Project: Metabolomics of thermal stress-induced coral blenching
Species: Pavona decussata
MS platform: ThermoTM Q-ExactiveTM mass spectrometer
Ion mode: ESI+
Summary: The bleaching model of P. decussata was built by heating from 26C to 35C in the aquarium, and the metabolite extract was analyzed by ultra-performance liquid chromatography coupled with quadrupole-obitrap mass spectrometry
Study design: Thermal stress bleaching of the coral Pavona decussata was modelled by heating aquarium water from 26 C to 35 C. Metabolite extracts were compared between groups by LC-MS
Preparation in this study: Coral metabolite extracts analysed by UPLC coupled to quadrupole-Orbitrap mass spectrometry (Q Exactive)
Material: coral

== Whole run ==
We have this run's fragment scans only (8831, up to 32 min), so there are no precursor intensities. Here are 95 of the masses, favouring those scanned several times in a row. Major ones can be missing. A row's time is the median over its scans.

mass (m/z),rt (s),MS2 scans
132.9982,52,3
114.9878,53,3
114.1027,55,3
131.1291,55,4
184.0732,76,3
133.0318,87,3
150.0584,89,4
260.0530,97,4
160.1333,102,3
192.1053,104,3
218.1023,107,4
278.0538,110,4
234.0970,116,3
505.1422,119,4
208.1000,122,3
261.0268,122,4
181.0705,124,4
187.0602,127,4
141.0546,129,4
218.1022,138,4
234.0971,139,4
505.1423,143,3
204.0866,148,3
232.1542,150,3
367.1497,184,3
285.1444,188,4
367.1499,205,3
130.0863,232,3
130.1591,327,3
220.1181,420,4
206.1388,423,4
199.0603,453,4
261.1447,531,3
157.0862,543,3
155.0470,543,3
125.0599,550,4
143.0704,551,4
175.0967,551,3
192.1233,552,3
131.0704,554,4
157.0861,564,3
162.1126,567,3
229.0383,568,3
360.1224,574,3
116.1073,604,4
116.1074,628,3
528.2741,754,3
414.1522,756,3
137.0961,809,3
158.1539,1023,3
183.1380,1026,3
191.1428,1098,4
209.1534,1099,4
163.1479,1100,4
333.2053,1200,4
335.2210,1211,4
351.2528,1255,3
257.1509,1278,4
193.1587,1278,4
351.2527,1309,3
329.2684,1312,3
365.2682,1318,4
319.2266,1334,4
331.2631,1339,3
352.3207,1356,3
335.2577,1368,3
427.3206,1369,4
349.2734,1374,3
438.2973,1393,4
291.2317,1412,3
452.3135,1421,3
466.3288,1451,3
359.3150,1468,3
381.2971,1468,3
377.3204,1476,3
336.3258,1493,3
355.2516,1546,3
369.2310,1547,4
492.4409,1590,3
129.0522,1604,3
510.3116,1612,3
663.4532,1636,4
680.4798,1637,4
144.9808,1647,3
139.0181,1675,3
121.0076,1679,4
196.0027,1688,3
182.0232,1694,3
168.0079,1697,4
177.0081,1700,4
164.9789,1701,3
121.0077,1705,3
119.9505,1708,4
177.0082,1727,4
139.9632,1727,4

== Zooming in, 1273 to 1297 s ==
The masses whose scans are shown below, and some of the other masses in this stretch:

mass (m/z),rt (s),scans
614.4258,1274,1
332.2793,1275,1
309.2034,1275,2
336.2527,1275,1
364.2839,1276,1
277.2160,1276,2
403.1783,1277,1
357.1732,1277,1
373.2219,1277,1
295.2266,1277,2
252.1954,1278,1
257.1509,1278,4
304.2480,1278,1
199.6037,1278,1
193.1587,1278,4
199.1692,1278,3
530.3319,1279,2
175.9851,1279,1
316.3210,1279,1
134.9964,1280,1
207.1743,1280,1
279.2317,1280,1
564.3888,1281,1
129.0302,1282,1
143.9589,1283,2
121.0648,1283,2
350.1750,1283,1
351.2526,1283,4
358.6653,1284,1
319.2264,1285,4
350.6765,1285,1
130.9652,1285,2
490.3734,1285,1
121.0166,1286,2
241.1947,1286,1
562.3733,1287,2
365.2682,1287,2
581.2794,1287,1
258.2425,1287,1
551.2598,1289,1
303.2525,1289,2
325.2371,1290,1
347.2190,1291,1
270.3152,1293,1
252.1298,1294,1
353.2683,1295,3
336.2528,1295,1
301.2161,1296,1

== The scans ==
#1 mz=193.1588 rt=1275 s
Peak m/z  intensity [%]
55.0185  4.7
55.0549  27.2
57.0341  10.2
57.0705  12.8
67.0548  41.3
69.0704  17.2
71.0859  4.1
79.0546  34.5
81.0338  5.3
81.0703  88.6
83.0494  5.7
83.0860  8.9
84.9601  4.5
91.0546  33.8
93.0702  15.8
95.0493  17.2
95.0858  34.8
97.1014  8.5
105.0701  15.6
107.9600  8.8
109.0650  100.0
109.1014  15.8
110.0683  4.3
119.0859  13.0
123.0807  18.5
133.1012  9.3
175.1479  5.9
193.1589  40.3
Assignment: Composition C13H21O+; not identified further.
Peak formulas, by exact mass:
- 55.0185: C3H3O+
- 55.0549: C4H7+
- 57.0341: C3H5O+
- 57.0705: C4H9+
- 67.0548: C5H7+
- 69.0704: C5H9+
- 71.0859: C5H11+
- 79.0546: C6H7+
- 81.0338: C5H5O+
- 81.0703: C6H9+
- 83.0494: C5H7O+
- 83.0860: C6H11+
- 91.0546: C7H7+
- 93.0702: C7H9+
- 95.0493: C6H7O+
- 95.0858: C7H11+
- 97.1014: C7H13+
- 105.0701: C8H9+
- 109.0650: C7H9O+
- 109.1014: C8H13+
- 119.0859: C9H11+
- 123.0807: C8H11O+
- 133.1012: C10H13+
- 175.1479: C13H19+
- 193.1589: precursor

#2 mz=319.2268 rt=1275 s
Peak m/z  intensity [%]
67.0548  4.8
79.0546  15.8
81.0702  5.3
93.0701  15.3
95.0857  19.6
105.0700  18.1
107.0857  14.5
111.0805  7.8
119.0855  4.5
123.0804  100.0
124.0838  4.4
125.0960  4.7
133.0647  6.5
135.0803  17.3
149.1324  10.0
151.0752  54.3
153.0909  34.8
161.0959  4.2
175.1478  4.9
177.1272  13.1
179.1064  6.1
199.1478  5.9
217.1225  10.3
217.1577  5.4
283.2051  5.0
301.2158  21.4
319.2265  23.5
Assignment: Composition C20H31O3+; not identified further.
Peak formulas, by exact mass:
- 67.0548: C5H7+
- 79.0546: C6H7+
- 81.0702: C6H9+
- 93.0701: C7H9+
- 95.0857: C7H11+
- 105.0700: C8H9+
- 107.0857: C8H11+
- 111.0805: C7H11O+
- 119.0855: C9H11+
- 123.0804: C8H11O+
- 125.0960: C8H13O+
- 133.0647: C9H9O+
- 135.0803: C9H11O+
- 149.1324: C11H17+
- 151.0752: C9H11O2+
- 153.0909: C9H13O2+
- 161.0959: C11H13O+
- 175.1478: C13H19+
- 177.1272: C12H17O+
- 179.1064: C11H15O2+
- 199.1478: C15H19+
- 217.1225: C14H17O2+
- 283.2051: C20H27O+
- 301.2158: C20H29O2+
- 319.2265: precursor

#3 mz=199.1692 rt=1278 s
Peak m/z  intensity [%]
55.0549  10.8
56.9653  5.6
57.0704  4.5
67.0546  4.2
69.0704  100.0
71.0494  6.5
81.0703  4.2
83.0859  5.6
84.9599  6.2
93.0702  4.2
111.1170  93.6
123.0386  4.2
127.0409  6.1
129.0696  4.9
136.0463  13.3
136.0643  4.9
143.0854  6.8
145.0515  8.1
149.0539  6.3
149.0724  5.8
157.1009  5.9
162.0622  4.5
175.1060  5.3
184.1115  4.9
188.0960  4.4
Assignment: Likely formula C12H22O2 ([M+H]+, ion C12H23O2+).
Peak formulas, by exact mass:
- 55.0549: C4H7+
- 57.0704: C4H9+
- 67.0546: C5H7+
- 69.0704: C5H9+
- 71.0494: C4H7O+
- 81.0703: C6H9+
- 83.0859: C6H11+
- 93.0702: C7H9+
- 111.1170: C8H15+

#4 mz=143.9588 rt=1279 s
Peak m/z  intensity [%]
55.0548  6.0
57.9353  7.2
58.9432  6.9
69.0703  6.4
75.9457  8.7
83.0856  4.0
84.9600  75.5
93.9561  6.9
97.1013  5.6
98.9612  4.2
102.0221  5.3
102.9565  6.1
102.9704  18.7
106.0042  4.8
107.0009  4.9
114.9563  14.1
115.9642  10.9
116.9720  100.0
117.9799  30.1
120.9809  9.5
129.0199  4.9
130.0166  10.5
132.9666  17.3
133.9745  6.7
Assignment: Reads as inorganic or metal-containing ion.

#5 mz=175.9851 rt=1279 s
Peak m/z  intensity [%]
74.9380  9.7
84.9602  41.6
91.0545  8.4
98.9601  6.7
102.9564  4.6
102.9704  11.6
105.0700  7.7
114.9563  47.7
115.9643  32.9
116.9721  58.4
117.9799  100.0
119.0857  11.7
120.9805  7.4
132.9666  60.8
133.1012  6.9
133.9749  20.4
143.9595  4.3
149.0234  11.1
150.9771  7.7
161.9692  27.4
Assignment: Reads as inorganic or metal-containing ion.

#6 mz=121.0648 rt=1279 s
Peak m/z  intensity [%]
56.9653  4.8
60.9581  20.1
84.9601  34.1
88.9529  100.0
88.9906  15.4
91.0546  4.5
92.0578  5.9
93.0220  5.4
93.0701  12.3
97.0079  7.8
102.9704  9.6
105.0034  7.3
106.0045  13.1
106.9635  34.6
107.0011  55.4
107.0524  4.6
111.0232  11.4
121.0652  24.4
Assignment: Composition C8H9O+; not identified further. May be an in-source fragment. Much of the strong signal is not assigned to this ion.

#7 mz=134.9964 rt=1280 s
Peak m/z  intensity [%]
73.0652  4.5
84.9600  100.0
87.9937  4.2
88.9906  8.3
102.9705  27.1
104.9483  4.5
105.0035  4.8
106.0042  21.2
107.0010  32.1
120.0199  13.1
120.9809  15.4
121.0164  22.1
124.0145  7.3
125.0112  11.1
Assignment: Reads as metal adduct ion.

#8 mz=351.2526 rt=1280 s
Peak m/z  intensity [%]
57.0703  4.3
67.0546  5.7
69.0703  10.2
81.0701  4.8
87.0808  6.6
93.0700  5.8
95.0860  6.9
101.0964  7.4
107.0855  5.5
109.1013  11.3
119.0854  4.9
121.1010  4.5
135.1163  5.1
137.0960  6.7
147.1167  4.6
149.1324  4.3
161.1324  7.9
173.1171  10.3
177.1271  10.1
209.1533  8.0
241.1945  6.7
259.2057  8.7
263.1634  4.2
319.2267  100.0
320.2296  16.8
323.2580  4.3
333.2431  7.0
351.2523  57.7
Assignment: Composition C21H35O4+; not identified further.
Peak formulas, by exact mass:
- 57.0703: C4H9+
- 67.0546: C5H7+
- 69.0703: C5H9+
- 81.0701: C6H9+
- 87.0808: C5H11O+
- 93.0700: C7H9+
- 95.0860: C7H11+
- 101.0964: C6H13O+
- 107.0855: C8H11+
- 109.1013: C8H13+
- 119.0854: C9H11+
- 121.1010: C9H13+
- 135.1163: C10H15+
- 137.0960: C9H13O+
- 147.1167: C11H15+
- 149.1324: C11H17+
- 161.1324: C12H17+
- 173.1171: C9H17O3+
- 177.1271: C12H17O+
- 209.1533: C13H21O2+
- 241.1945: C18H25+
- 259.2057: C18H27O+
- 319.2267: C20H31O3+
- 323.2580: C20H35O3+
- 333.2431: C21H33O3+
- 351.2523: precursor

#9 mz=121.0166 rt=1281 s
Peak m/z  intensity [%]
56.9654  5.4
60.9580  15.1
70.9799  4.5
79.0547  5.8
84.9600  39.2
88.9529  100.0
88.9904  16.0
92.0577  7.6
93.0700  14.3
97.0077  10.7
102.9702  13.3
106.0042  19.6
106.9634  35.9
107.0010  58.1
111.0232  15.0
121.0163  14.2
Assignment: Losses from the precursor: CH4O to 88.9904.

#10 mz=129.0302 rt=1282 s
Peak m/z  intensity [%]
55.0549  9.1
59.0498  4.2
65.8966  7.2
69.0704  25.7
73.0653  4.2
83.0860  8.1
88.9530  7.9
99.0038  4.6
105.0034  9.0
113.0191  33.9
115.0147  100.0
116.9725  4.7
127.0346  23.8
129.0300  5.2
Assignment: No confident match or formula.

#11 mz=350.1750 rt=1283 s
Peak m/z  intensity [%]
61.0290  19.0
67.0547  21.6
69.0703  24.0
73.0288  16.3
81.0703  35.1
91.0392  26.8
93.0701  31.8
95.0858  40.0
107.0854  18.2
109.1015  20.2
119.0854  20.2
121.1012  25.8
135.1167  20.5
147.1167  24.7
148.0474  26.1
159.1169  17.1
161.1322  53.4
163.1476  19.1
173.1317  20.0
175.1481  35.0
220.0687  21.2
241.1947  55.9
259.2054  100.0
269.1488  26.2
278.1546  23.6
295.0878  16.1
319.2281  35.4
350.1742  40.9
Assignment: Low-mass fragments fit 161.1322 C12H17+, 159.1169 C12H15+, 147.1167 C11H15+, 135.1167 C10H15+, 121.1012 C9H13+, 119.0854 C9H11+, 109.1015 C8H13+, 107.0854 C8H11+, 95.0858 C7H11+, 93.0701 C7H9+, 91.0392 C3H7O3+, 81.0703 C6H9+, 73.0288 C3H5O2+, 69.0703 C5H9+, 67.0547 C5H7+, 61.0290 C2H5O2+.

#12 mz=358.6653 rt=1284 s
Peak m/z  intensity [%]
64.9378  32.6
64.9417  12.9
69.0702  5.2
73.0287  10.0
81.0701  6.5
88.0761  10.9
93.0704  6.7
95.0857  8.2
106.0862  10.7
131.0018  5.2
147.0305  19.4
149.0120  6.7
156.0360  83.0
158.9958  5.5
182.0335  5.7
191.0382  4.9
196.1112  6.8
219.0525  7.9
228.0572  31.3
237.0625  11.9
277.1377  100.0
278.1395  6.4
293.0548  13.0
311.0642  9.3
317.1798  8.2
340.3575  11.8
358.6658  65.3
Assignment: Low-mass fragments fit 106.0862 C4H12NO2+, 95.0857 C7H11+, 93.0704 C7H9+, 88.0761 C4H10NO+, 81.0701 C6H9+, 73.0287 C3H5O2+, 69.0702 C5H9+.

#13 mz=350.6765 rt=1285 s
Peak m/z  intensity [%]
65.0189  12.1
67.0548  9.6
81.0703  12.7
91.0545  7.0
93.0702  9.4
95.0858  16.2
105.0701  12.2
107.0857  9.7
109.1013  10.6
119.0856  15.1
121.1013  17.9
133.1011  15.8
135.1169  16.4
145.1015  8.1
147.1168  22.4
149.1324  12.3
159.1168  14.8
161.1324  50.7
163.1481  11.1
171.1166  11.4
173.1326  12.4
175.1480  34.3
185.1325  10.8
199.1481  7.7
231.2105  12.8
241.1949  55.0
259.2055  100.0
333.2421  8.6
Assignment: Low-mass fragments fit 149.1324 C11H17+, 147.1168 C11H15+, 145.1015 C11H13+, 135.1169 C10H15+, 133.1011 C10H13+, 121.1013 C9H13+, 119.0856 C9H11+, 109.1013 C8H13+, 107.0857 C8H11+, 105.0701 C8H9+, 95.0858 C7H11+, 93.0702 C7H9+, 91.0545 C7H7+, 81.0703 C6H9+, 67.0548 C5H7+.

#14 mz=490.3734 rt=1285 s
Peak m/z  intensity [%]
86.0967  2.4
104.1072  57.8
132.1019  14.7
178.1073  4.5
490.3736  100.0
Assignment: Composition C26H52NO7+; not identified further.
Peak formulas, by exact mass:
- 86.0967: C5H12N+
- 104.1072: C5H14NO+
- 132.1019: C6H14NO2+
- 178.1073: C7H16NO4+
- 490.3736: precursor

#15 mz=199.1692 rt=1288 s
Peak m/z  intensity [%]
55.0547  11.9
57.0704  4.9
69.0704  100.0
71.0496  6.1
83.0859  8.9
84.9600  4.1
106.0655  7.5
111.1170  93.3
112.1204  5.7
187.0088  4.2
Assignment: Composition C12H23O2+; not identified further.
Peak formulas, by exact mass:
- 55.0547: C4H7+
- 57.0704: C4H9+
- 69.0704: C5H9+
- 71.0496: C4H7O+
- 83.0859: C6H11+
- 111.1170: C8H15+

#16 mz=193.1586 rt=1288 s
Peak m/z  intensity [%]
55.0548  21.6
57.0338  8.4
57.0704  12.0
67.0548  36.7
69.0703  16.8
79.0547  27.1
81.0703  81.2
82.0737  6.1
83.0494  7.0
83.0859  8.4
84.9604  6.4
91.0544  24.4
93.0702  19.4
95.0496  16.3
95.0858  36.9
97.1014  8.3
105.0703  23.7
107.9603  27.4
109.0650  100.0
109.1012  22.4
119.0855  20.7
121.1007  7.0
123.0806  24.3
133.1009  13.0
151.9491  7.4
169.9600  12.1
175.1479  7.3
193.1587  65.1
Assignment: Composition C13H21O+; not identified further.
Peak formulas, by exact mass:
- 55.0548: C4H7+
- 57.0338: C3H5O+
- 57.0704: C4H9+
- 67.0548: C5H7+
- 69.0703: C5H9+
- 79.0547: C6H7+
- 81.0703: C6H9+
- 83.0494: C5H7O+
- 83.0859: C6H11+
- 91.0544: C7H7+
- 93.0702: C7H9+
- 95.0496: C6H7O+
- 95.0858: C7H11+
- 97.1014: C7H13+
- 105.0703: C8H9+
- 109.0650: C7H9O+
- 109.1012: C8H13+
- 119.0855: C9H11+
- 121.1007: C9H13+
- 123.0806: C8H11O+
- 133.1009: C10H13+
- 175.1479: C13H19+
- 193.1587: precursor

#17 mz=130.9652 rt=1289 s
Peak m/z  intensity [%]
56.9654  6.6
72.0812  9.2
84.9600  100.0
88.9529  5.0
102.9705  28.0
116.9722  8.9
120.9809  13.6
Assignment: Reads as inorganic or metal-containing ion.

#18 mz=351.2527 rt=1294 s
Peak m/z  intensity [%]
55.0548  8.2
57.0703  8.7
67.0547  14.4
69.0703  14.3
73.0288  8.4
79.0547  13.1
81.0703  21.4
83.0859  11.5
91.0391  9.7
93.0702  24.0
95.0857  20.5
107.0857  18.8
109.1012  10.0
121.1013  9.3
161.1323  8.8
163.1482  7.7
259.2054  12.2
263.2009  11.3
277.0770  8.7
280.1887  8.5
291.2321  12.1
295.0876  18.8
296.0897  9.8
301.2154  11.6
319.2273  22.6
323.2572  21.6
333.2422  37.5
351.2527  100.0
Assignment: Composition C21H35O4+; not identified further.
Peak formulas, by exact mass:
- 55.0548: C4H7+
- 57.0703: C4H9+
- 67.0547: C5H7+
- 69.0703: C5H9+
- 73.0288: C3H5O2+
- 79.0547: C6H7+
- 81.0703: C6H9+
- 83.0859: C6H11+
- 91.0391: C3H7O3+
- 93.0702: C7H9+
- 95.0857: C7H11+
- 107.0857: C8H11+
- 109.1012: C8H13+
- 121.1013: C9H13+
- 161.1323: C12H17+
- 163.1482: C12H19+
- 259.2054: C18H27O+
- 263.2009: C17H27O2+
- 291.2321: C19H31O2+
- 319.2273: C20H31O3+
- 333.2422: C21H33O3+
- 351.2527: precursor

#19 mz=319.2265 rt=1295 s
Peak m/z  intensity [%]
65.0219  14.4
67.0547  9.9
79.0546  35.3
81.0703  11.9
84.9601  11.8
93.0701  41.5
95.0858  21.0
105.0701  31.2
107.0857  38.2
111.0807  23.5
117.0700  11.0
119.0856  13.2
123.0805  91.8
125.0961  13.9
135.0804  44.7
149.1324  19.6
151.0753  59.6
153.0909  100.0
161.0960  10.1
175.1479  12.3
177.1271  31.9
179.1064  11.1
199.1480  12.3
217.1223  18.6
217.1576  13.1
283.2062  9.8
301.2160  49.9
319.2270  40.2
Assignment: Composition C20H31O3+; not identified further.
Peak formulas, by exact mass:
- 67.0547: C5H7+
- 79.0546: C6H7+
- 81.0703: C6H9+
- 93.0701: C7H9+
- 95.0858: C7H11+
- 105.0701: C8H9+
- 107.0857: C8H11+
- 111.0807: C7H11O+
- 117.0700: C9H9+
- 119.0856: C9H11+
- 123.0805: C8H11O+
- 125.0961: C8H13O+
- 135.0804: C9H11O+
- 149.1324: C11H17+
- 151.0753: C9H11O2+
- 153.0909: C9H13O2+
- 161.0960: C11H13O+
- 175.1479: C13H19+
- 177.1271: C12H17O+
- 179.1064: C11H15O2+
- 199.1480: C15H19+
- 217.1223: C14H17O2+
- 283.2062: C20H27O+
- 301.2160: C20H29O2+
- 319.2270: precursor

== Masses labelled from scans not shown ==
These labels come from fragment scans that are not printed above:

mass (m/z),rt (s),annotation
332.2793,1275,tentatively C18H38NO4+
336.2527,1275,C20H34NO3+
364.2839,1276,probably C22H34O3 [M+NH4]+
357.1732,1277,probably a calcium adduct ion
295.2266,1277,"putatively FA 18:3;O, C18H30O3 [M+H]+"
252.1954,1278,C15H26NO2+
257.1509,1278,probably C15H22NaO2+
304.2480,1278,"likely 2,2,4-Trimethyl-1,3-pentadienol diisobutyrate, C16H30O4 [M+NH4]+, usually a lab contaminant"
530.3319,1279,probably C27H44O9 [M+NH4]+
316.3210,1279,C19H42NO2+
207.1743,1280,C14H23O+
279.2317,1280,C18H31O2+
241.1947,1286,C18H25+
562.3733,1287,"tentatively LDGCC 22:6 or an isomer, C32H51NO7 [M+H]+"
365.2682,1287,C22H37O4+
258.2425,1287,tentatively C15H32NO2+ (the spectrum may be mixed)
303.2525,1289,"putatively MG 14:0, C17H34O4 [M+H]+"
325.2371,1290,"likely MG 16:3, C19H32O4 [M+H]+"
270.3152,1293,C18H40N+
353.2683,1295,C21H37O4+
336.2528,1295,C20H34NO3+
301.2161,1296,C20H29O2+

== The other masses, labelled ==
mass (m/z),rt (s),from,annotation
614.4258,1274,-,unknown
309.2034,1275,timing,"probably [M+Na]+ of the molecule that gives 304.2480 (C16H30O4), usually a lab contaminant"
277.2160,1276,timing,probably [M+H-H2O]+ of the molecule that gives 295.2266 (putatively FA 18:3;O)
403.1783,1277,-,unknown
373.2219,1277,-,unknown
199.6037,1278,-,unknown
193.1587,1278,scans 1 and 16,C13H21O+
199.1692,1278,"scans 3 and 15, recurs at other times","probably C12H22O2 [M+H]+ (perhaps background, or a peak's tail)"
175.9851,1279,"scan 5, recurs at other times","probably an inorganic or metal-containing ion (perhaps background, or a peak's tail)"
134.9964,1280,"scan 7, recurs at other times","probably a metal adduct ion (perhaps background, or a peak's tail)"
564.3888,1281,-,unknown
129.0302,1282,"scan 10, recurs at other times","unknown (perhaps background, or a peak's tail)"
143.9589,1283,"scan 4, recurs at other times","probably an inorganic or metal-containing ion (perhaps background, or a peak's tail)"
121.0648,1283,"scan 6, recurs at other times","probably C8H9O+ (the spectrum may be mixed) (perhaps background, or a peak's tail)"
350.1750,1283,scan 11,unknown
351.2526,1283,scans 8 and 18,C21H35O4+
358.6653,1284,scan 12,unknown
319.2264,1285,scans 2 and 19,C20H31O3+
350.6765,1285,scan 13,unknown
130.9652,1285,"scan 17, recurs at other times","probably an inorganic or metal-containing ion (perhaps background, or a peak's tail)"
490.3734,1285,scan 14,C26H52NO7+
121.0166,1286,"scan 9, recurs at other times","unknown (perhaps background, or a peak's tail)"
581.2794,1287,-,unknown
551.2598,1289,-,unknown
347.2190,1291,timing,probably [M+Na]+ of the molecule that gives 325.2371 (likely MG 16:3)
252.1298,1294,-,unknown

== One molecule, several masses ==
- At 1277 s, 2 masses probably come from one molecule, putatively FA 18:3;O (C18H30O3): 295.2266 [M+H]+ and 277.2160 [M+H-H2O]+.
- At 1278 s, 2 masses probably come from one molecule, likely 2,2,4-Trimethyl-1,3-pentadienol diisobutyrate (C16H30O4), usually a lab contaminant: 304.2480 [M+NH4]+ and 309.2034 [M+Na]+.
- At 1290 s, 2 masses probably come from one molecule, likely MG 16:3 (C19H32O4): 325.2371 [M+H]+ and 347.2190 [M+Na]+.